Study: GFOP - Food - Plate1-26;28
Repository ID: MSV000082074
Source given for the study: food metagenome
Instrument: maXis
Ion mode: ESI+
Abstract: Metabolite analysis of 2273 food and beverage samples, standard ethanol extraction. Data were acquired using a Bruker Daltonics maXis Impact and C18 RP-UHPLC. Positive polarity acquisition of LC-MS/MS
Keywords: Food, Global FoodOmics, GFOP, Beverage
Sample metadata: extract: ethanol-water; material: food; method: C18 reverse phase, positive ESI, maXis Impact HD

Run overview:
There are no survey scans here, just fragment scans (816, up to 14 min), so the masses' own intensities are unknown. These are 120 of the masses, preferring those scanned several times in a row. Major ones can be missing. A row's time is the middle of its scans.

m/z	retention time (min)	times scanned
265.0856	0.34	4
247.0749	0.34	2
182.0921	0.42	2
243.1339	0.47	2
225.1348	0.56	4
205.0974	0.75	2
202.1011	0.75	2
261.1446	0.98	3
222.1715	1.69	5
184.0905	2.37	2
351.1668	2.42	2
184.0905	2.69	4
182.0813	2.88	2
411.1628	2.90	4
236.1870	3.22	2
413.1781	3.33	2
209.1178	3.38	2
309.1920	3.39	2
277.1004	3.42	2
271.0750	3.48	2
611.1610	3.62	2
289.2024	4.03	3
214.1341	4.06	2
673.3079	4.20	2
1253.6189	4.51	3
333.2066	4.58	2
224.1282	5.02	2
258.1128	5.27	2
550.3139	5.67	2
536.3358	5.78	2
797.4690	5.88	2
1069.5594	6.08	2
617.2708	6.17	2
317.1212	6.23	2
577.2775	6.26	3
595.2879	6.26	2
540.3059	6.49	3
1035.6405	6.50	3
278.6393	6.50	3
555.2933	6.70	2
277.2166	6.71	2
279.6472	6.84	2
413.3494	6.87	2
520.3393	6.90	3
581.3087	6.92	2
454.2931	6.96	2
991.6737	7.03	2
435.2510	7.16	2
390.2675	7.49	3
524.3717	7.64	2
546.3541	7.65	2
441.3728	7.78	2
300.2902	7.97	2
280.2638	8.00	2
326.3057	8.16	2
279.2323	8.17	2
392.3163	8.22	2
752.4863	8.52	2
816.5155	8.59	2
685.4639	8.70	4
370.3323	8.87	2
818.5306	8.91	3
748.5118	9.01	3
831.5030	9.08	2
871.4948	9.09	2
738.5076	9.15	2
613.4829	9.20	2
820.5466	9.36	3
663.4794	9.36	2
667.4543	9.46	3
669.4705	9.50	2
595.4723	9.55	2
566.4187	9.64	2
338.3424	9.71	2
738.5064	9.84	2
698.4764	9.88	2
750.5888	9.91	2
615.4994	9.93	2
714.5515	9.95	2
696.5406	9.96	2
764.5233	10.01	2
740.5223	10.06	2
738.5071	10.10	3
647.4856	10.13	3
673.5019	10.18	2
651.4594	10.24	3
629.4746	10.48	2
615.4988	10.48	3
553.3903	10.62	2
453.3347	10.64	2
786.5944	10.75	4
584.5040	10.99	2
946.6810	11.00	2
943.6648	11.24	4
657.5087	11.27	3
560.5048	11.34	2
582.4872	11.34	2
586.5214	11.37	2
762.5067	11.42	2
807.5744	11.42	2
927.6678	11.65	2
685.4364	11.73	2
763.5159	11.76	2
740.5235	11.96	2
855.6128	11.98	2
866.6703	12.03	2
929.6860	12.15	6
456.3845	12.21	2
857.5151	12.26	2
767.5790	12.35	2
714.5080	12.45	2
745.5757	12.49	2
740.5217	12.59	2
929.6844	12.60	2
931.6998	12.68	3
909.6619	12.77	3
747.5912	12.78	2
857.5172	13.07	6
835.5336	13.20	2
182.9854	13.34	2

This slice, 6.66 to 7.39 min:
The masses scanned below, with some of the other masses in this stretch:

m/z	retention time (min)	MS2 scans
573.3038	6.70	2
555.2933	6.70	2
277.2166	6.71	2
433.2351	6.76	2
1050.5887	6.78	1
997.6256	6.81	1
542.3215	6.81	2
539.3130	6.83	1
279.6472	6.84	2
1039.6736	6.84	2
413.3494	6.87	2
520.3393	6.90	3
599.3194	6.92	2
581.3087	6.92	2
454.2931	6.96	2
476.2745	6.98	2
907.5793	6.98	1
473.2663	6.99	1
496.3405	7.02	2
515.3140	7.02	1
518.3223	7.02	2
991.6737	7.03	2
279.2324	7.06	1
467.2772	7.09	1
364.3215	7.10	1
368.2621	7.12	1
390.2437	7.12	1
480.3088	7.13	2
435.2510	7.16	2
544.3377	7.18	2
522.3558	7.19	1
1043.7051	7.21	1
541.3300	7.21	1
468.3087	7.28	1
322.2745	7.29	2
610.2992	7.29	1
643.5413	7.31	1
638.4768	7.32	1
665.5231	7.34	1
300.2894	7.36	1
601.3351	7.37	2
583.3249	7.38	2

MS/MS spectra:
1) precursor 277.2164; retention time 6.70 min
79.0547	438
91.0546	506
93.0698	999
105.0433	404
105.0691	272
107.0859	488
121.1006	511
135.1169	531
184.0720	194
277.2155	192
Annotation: Ion formula C18H29O2+; adduct and structure open. Likely class: Fatty Acyls. May be an in-source fragment.
Assigned peaks:
m/z 277.2155 C18H29O2+ precursor
m/z 135.1169 C10H15+
m/z 121.1006 C9H13+
m/z 107.0859 C8H11+
m/z 105.0691 C8H9+
m/z 93.0698 C7H9+
m/z 91.0546 C7H7+
m/z 79.0547 C6H7+

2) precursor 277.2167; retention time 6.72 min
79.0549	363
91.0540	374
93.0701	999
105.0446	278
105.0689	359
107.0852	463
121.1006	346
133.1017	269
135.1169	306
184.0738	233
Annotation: Ion formula C18H29O2+; adduct and structure open. Likely class: Fatty Acyls. May be an in-source fragment.
Assigned peaks:
m/z 135.1169 C10H15+
m/z 133.1017 C10H13+
m/z 121.1006 C9H13+
m/z 107.0852 C8H11+
m/z 105.0689 C8H9+
m/z 93.0701 C7H9+
m/z 91.0540 C7H7+
m/z 79.0549 C6H7+

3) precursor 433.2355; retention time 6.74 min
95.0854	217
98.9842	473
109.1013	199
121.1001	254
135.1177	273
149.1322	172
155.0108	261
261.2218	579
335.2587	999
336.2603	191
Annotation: Likely formula C21H37O7P ([M+H]+, ion C21H38O7P+). Likely class: Glycerophospholipids.
Assigned peaks:
m/z 335.2587 C21H35O3+ (loss of H3PO4)
m/z 261.2218 C18H29O+
m/z 155.0108 C3H8O5P+
m/z 149.1322 C11H17+
m/z 135.1177 C10H15+
m/z 109.1013 C8H13+
m/z 98.9842 H4O4P+
m/z 95.0854 C7H11+

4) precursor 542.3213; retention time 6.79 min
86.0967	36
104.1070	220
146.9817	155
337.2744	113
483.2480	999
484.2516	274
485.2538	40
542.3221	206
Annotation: Likely formula C26H50NO7P ([M+Na]+, ion C26H50NNaO7P+). Likely class: Glycerophospholipids.
Assigned peaks:
m/z 483.2480 C23H41NaO7P+ (loss of C3H9N)
m/z 337.2744 C21H37O3+
m/z 146.9817 C2H5NaO4P+
m/z 104.1070 C5H14NO+

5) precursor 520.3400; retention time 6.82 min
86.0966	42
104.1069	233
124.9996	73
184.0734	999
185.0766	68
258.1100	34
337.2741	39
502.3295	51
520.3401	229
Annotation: Lipid: LPC 18:2 (C26H50NO7P, [M+H]+). Double-bond position and branching are not determined.
Assigned peaks:
m/z 520.3401 C26H51NO7P+ precursor
m/z 502.3295 C26H49NO6P+ (loss of H2O)
m/z 184.0734 C5H15NO4P+
m/z 124.9996 C2H6O4P+
m/z 104.1069 C5H14NO+
m/z 86.0966 C5H12N+

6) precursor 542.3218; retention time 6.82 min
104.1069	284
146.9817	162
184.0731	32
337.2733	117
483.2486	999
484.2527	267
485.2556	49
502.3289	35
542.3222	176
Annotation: Likely formula C26H50NO7P ([M+Na]+, ion C26H50NNaO7P+). Likely class: Glycerophospholipids.
Assigned peaks:
m/z 542.3222 C26H50NNaO7P+ precursor
m/z 483.2486 C23H41NaO7P+ (loss of C3H9N)
m/z 337.2733 C21H37O3+
m/z 146.9817 C2H5NaO4P+
m/z 104.1069 C5H14NO+

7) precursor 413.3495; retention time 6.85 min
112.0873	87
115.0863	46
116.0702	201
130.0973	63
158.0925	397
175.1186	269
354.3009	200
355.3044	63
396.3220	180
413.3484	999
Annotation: C16:0 N-Acyl Arginine, C22H44N4O3, [M+H]+, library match (level 2). SMILES C(CCCCCCCCC)CCCCCC(=O)NC(CCCN=C(N)N)C(=O)O The spectrum does not place double bonds or branches.
Assigned peaks:
m/z 413.3484 C22H45N4O3+ precursor
m/z 396.3220 C22H42N3O3+ (loss of NH3)
m/z 354.3009 C21H40NO3+ (loss of CH5N3)
m/z 175.1186 C6H15N4O2+
m/z 158.0925 C6H12N3O2+
m/z 130.0973 C5H12N3O+
m/z 116.0702 C5H10NO2+
m/z 115.0863 C5H11N2O+
m/z 112.0873 C5H10N3+

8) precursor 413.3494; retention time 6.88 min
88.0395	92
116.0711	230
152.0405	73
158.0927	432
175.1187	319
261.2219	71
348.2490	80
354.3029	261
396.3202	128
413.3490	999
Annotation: Tentatively C16:0 N-Acyl Arginine, CCCCCCCCCCCCCCCC(=O)NC(CCCN=C(N)N)C(=O)O or a related isomer (C22H44N4O3, [M+H]+). Likely class: Carboxylic acids and derivatives.
Assigned peaks:
m/z 413.3490 C22H45N4O3+ precursor
m/z 175.1187 C6H15N4O2+
m/z 158.0927 C6H12N3O2+
m/z 116.0711 C5H10NO2+
m/z 88.0395 C3H6NO2+

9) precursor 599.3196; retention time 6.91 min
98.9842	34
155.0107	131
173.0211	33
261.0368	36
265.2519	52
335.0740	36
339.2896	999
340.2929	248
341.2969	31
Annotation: Likely formula C27H51O12P ([M+H]+, ion C27H52O12P+). Likely class: Glycerophospholipids.
Assigned peaks:
m/z 339.2896 C21H39O3+
m/z 265.2519 C18H33O+
m/z 155.0107 C3H8O5P+

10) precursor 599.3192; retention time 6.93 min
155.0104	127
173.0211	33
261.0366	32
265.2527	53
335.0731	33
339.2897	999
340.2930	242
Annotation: Likely formula C27H51O12P ([M+H]+, ion C27H52O12P+). Likely class: Glycerophospholipids.
Assigned peaks:
m/z 339.2897 C21H39O3+
m/z 265.2527 C18H33O+
m/z 155.0104 C3H8O5P+

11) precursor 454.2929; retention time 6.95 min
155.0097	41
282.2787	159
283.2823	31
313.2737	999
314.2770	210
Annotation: Lipid: LPE 16:0 (C21H44NO7P, [M+H]+). The spectrum gives chain length, not branching or attachment site.
Assigned peaks:
m/z 313.2737 C19H37O3+
m/z 282.2787 C18H36NO+
m/z 155.0097 C3H8O5P+

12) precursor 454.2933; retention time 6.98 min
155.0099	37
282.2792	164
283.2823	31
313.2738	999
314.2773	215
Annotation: lysophosphatidylethanolamine; LPE 16:0; C21H44NO7P; [M+H]+.
Assigned peaks:
m/z 313.2738 C19H37O3+
m/z 282.2792 C18H36NO+

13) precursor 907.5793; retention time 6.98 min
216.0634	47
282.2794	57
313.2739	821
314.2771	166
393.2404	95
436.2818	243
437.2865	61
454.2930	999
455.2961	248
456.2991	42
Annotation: Elutes with scan 11, and the two masses fit one molecule, C21H44NO7P, as [M+H]+ there and [2M+H]+ here. That would make the ion C42H89N2O14P2+.
Assigned peaks:
m/z 454.2930 C21H45NO7P+
m/z 436.2818 C21H43NO6P+
m/z 393.2404 C19H38O6P+
m/z 313.2739 C19H37O3+
m/z 282.2794 C18H36NO+
m/z 216.0634 C5H15NO6P+

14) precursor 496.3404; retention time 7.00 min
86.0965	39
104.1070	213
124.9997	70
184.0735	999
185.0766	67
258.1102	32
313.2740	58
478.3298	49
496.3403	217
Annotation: Lipid: LPC 16:0 (C24H50NO7P, [M+H]+). The spectrum gives chain length, not branching or attachment site.
Assigned peaks:
m/z 496.3403 C24H51NO7P+ precursor
m/z 478.3298 C24H49NO6P+ (loss of H2O)
m/z 313.2740 C19H37O3+
m/z 184.0735 C5H15NO4P+
m/z 124.9997 C2H6O4P+
m/z 104.1070 C5H14NO+

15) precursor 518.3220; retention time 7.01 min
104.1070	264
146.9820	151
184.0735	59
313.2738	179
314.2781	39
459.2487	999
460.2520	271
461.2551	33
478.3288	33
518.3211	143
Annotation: Comes out with scan 14, and together they fit one molecule, C24H50NO7P, as [M+H]+ there and [M+Na]+ here. Tentative: LPC 16:0 (C24H50NO7P, [M+Na]+). Class: lysophosphatidylcholine.
Assigned peaks:
m/z 518.3211 C24H50NNaO7P+ precursor
m/z 459.2487 C21H41NaO7P+ (loss of C3H9N)
m/z 313.2738 C19H37O3+
m/z 146.9820 C2H5NaO4P+
m/z 104.1070 C5H14NO+

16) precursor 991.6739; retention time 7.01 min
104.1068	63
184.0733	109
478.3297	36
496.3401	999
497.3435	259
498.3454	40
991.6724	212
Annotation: Elutes with scan 14, and the two masses fit one molecule, C24H50NO7P, as [M+H]+ there and [2M+H]+ here. The ion is then C48H101N2O14P2+.
Assigned peaks:
m/z 991.6724 C48H101N2O14P2+ precursor
m/z 496.3401 C24H51NO7P+
m/z 184.0733 C5H15NO4P+
m/z 104.1068 C5H14NO+

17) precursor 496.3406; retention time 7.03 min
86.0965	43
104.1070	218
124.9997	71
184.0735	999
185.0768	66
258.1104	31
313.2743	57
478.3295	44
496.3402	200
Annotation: [M+H]+ of LPC 16:0, C24H50NO7P (rule-based lipid annotation). The spectrum gives chain length, not branching or attachment site.
Assigned peaks:
m/z 496.3402 C24H51NO7P+ precursor
m/z 478.3295 C24H49NO6P+ (loss of H2O)
m/z 313.2743 C19H37O3+
m/z 184.0735 C5H15NO4P+
m/z 124.9997 C2H6O4P+
m/z 104.1070 C5H14NO+
m/z 86.0965 C5H12N+

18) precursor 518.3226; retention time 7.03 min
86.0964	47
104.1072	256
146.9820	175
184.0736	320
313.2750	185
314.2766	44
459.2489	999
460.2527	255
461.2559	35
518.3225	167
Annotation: Comes out with scan 14, and the two masses fit one molecule, C24H50NO7P, as [M+H]+ there and [M+Na]+ here. C24H50NO7P, [M+Na]+: LPC 16:0 or an isomer (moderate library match). Branching and the place of the chain on the backbone are not determined. (lysophosphatidylcholine).
Assigned peaks:
m/z 518.3225 C24H50NNaO7P+ precursor
m/z 459.2489 C21H41NaO7P+ (loss of C3H9N)
m/z 313.2750 C19H37O3+
m/z 146.9820 C2H5NaO4P+
m/z 104.1072 C5H14NO+
m/z 86.0964 C5H12N+

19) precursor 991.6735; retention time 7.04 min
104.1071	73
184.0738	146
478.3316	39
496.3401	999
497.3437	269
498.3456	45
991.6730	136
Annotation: Appears at about the same time as scan 14, and together they fit one molecule, C24H50NO7P, as [M+H]+ there and [2M+H]+ here. The ion is then C48H101N2O14P2+.
Assigned peaks:
m/z 991.6730 C48H101N2O14P2+ precursor
m/z 496.3401 C24H51NO7P+
m/z 184.0738 C5H15NO4P+
m/z 104.1071 C5H14NO+

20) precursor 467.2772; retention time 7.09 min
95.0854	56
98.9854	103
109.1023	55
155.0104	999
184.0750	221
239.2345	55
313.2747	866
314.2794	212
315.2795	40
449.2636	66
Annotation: Tentative composition C22H44O8P+. Another ion of the same compound would help confirm this.
Assigned peaks:
m/z 313.2747 C19H37O3+
m/z 155.0104 C3H8O5P+
m/z 95.0854 C7H11+

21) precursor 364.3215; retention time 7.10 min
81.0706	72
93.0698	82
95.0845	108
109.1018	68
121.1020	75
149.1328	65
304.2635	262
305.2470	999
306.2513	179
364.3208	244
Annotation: Likely formula C23H42NO2 ([M]+, ion C23H42NO2+). Likely class: Organonitrogen compounds.
Assigned peaks:
m/z 364.3208 C23H42NO2+ precursor
m/z 305.2470 C20H33O2+ (loss of C3H9N)
m/z 304.2635 C20H34NO+ (loss of C3H8O)
m/z 149.1328 C11H17+
m/z 121.1020 C9H13+
m/z 109.1018 C8H13+
m/z 93.0698 C7H9+
m/z 81.0706 C6H9+

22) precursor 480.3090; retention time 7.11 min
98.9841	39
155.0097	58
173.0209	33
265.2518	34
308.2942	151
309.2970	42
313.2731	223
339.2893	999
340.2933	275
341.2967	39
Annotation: [M+H]+ of LPE 18:1, C23H46NO7P (rule-based lipid annotation).
Assigned peaks:
m/z 339.2893 C21H39O3+
m/z 313.2731 C19H37O3+
m/z 308.2942 C20H38NO+
m/z 155.0097 C3H8O5P+

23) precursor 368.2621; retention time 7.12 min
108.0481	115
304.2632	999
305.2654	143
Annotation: Tentative composition C21H38NO2S+.
Assigned peaks:
m/z 304.2632 C20H34NO+ (loss of CH4OS)
m/z 108.0481 C3H10NOS+

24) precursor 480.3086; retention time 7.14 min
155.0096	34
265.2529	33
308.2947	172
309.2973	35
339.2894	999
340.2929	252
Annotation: [M+H]+ of LPE 18:1, C23H46NO7P (rule-based lipid annotation).
Assigned peaks:
m/z 339.2894 C21H39O3+
m/z 308.2947 C20H38NO+

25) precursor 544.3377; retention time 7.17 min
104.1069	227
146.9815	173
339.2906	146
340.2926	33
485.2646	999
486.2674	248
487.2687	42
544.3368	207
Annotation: Likely formula C26H52NO7P ([M+Na]+, ion C26H52NNaO7P+). Likely class: Glycerophospholipids.
Assigned peaks:
m/z 544.3368 C26H52NNaO7P+ precursor
m/z 485.2646 C23H43NaO7P+ (loss of C3H9N)
m/z 339.2906 C21H39O3+
m/z 146.9815 C2H5NaO4P+
m/z 104.1069 C5H14NO+

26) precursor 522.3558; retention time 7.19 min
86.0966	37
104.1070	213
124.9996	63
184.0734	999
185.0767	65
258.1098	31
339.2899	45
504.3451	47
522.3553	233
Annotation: Elutes with scan 25, and together they fit one molecule, C26H52NO7P, as [M+Na]+ there and [M+H]+ here. [M+H]+ of LPC 18:1, C26H52NO7P (rule-based lipid annotation).
Assigned peaks:
m/z 522.3553 C26H53NO7P+ precursor
m/z 504.3451 C26H51NO6P+ (loss of H2O)
m/z 339.2899 C21H39O3+
m/z 184.0734 C5H15NO4P+
m/z 124.9996 C2H6O4P+
m/z 104.1070 C5H14NO+

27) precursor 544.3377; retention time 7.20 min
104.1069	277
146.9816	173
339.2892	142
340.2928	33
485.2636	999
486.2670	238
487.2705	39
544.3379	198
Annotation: Elutes with scan 26, and the two masses fit one molecule, C26H52NO7P, as [M+H]+ there and [M+Na]+ here. So this ion is probably C26H52NNaO7P+.
Assigned peaks:
m/z 544.3379 C26H52NNaO7P+ precursor
m/z 485.2636 C23H43NaO7P+ (loss of C3H9N)
m/z 339.2892 C21H39O3+
m/z 146.9816 C2H5NaO4P+
m/z 104.1069 C5H14NO+

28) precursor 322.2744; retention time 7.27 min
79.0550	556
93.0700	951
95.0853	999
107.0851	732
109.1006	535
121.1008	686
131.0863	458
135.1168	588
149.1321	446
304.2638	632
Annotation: Ion formula C20H36NO2+; adduct and structure open.
Assigned peaks:
m/z 304.2638 C20H34NO+ (loss of H2O)
m/z 149.1321 C11H17+
m/z 135.1168 C10H15+
m/z 131.0863 C10H11+
m/z 121.1008 C9H13+
m/z 109.1006 C8H13+
m/z 107.0851 C8H11+
m/z 95.0853 C7H11+
m/z 93.0700 C7H9+
m/z 79.0550 C6H7+

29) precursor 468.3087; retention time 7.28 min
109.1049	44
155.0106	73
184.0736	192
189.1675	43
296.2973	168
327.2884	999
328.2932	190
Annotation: Ion formula C22H47NO7P+; adduct and structure open. Likely class: Glycerophospholipids.
Assigned peaks:
m/z 327.2884 C20H39O3+
m/z 184.0736 C5H15NO4P+
m/z 155.0106 C3H8O5P+

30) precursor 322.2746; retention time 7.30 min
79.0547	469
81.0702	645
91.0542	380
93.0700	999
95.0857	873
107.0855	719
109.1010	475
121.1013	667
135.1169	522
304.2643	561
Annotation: Ion formula C20H36NO2+; adduct and structure open.
Assigned peaks:
m/z 304.2643 C20H34NO+ (loss of H2O)
m/z 135.1169 C10H15+
m/z 121.1013 C9H13+
m/z 109.1010 C8H13+
m/z 107.0855 C8H11+
m/z 95.0857 C7H11+
m/z 93.0700 C7H9+
m/z 91.0542 C7H7+
m/z 81.0702 C6H9+
m/z 79.0547 C6H7+

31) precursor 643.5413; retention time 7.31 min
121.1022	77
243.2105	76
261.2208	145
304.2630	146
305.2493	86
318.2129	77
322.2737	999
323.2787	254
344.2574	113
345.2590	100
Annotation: Tentative composition C40H71N2O4+.
Assigned peaks:
m/z 345.2590 C26H33+
m/z 344.2574 C22H34NO2+
m/z 322.2737 C20H36NO2+
m/z 304.2630 C20H34NO+
m/z 261.2208 C18H29O+
m/z 243.2105 C18H27+

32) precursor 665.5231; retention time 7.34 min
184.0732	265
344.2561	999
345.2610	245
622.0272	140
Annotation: Likely formula C20H35NO2 ([2M+Na]+, ion C40H70N2NaO4+). Another ion of the same compound would help confirm this.
Assigned peaks:
m/z 344.2561 C20H35NNaO2+

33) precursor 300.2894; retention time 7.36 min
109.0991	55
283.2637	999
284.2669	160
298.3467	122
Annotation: Ion formula C18H38NO2+; adduct and structure open.
Assigned peaks:
m/z 283.2637 C18H35O2+ (loss of NH3)

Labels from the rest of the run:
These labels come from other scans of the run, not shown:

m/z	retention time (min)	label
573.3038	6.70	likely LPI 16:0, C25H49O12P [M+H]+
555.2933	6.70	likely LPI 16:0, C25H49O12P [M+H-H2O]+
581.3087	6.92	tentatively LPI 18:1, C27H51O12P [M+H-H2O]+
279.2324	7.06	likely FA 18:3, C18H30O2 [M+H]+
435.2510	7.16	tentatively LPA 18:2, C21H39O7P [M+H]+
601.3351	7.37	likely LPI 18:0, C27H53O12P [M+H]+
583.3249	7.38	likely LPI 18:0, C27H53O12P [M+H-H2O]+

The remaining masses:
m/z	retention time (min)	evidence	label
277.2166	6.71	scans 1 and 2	C18H29O2+
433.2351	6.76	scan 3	probably C21H37O7P [M+H]+
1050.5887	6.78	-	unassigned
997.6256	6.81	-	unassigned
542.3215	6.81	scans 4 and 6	probably C26H50NO7P [M+Na]+
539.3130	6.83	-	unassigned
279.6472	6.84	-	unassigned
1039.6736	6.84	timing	probably [2M+H]+ of the molecule that gives 520.3393 (LPC 18:2)
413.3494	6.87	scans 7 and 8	putatively C16:0 N-Acyl Arginine or an isomer, C22H44N4O3 [M+H]+
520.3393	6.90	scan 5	LPC 18:2, C26H50NO7P [M+H]+
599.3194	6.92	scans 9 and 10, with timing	probably [M+H]+ of the molecule that gives 581.3087 (tentatively LPI 18:1)
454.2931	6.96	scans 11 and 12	LPE 16:0, C21H44NO7P [M+H]+
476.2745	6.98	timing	probably [M+Na]+ of the molecule that gives 454.2931 (LPE 16:0)
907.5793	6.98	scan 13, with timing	probably [2M+H]+ of the molecule that gives 454.2931 (LPE 16:0)
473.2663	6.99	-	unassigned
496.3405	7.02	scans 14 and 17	LPC 16:0, C24H50NO7P [M+H]+
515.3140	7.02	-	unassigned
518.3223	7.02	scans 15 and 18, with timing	probably [M+Na]+ of the molecule that gives 496.3405 (LPC 16:0)
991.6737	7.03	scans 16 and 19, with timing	probably [2M+H]+ of the molecule that gives 496.3405 (LPC 16:0)
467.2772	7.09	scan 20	tentatively C22H44O8P+
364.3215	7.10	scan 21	probably C23H42NO2 [M]+
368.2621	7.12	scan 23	tentatively C21H38NO2S+
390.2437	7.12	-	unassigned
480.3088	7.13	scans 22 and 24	LPE 18:1, C23H46NO7P [M+H]+
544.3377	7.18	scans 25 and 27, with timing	probably [M+Na]+ of the molecule that gives 522.3558 (LPC 18:1)
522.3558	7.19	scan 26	LPC 18:1, C26H52NO7P [M+H]+
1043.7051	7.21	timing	probably [2M+H]+ of the molecule that gives 522.3558 (LPC 18:1)
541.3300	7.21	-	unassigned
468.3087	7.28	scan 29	C22H47NO7P+
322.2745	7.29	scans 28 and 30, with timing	probably [M+H]+ of the molecule that gives 665.5231 (C20H35NO2)
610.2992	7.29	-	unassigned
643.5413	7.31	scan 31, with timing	probably [2M+H]+ of the molecule that gives 665.5231 (C20H35NO2)
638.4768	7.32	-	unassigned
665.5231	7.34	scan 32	probably C20H35NO2 [2M+Na]+
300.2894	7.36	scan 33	C18H38NO2+

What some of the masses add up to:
- At 6.90 min, 2 masses probably come from one molecule, LPC 18:2 (C26H50NO7P): 520.3393 [M+H]+ and 1039.6736 [2M+H]+.
- At 6.92 min, 2 masses probably come from one molecule, tentatively LPI 18:1 (C27H51O12P): 581.3087 [M+H-H2O]+ and 599.3194 [M+H]+.
- At 6.96 min, 3 masses probably come from one molecule, LPE 16:0 (C21H44NO7P): 454.2931 [M+H]+, 476.2745 [M+Na]+ and 907.5793 [2M+H]+.
- At 7.02 min, 3 masses probably come from one molecule, LPC 16:0 (C24H50NO7P): 496.3405 [M+H]+, 518.3223 [M+Na]+ and 991.6737 [2M+H]+.
- At 7.19 min, 3 masses probably come from one molecule, LPC 18:1 (C26H52NO7P): 522.3558 [M+H]+, 544.3377 [M+Na]+ and 1043.7051 [2M+H]+.
- At 7.34 min, 3 masses probably come from one molecule, C20H35NO2: 665.5231 [2M+Na]+, 322.2745 [M+H]+ and 643.5413 [2M+H]+.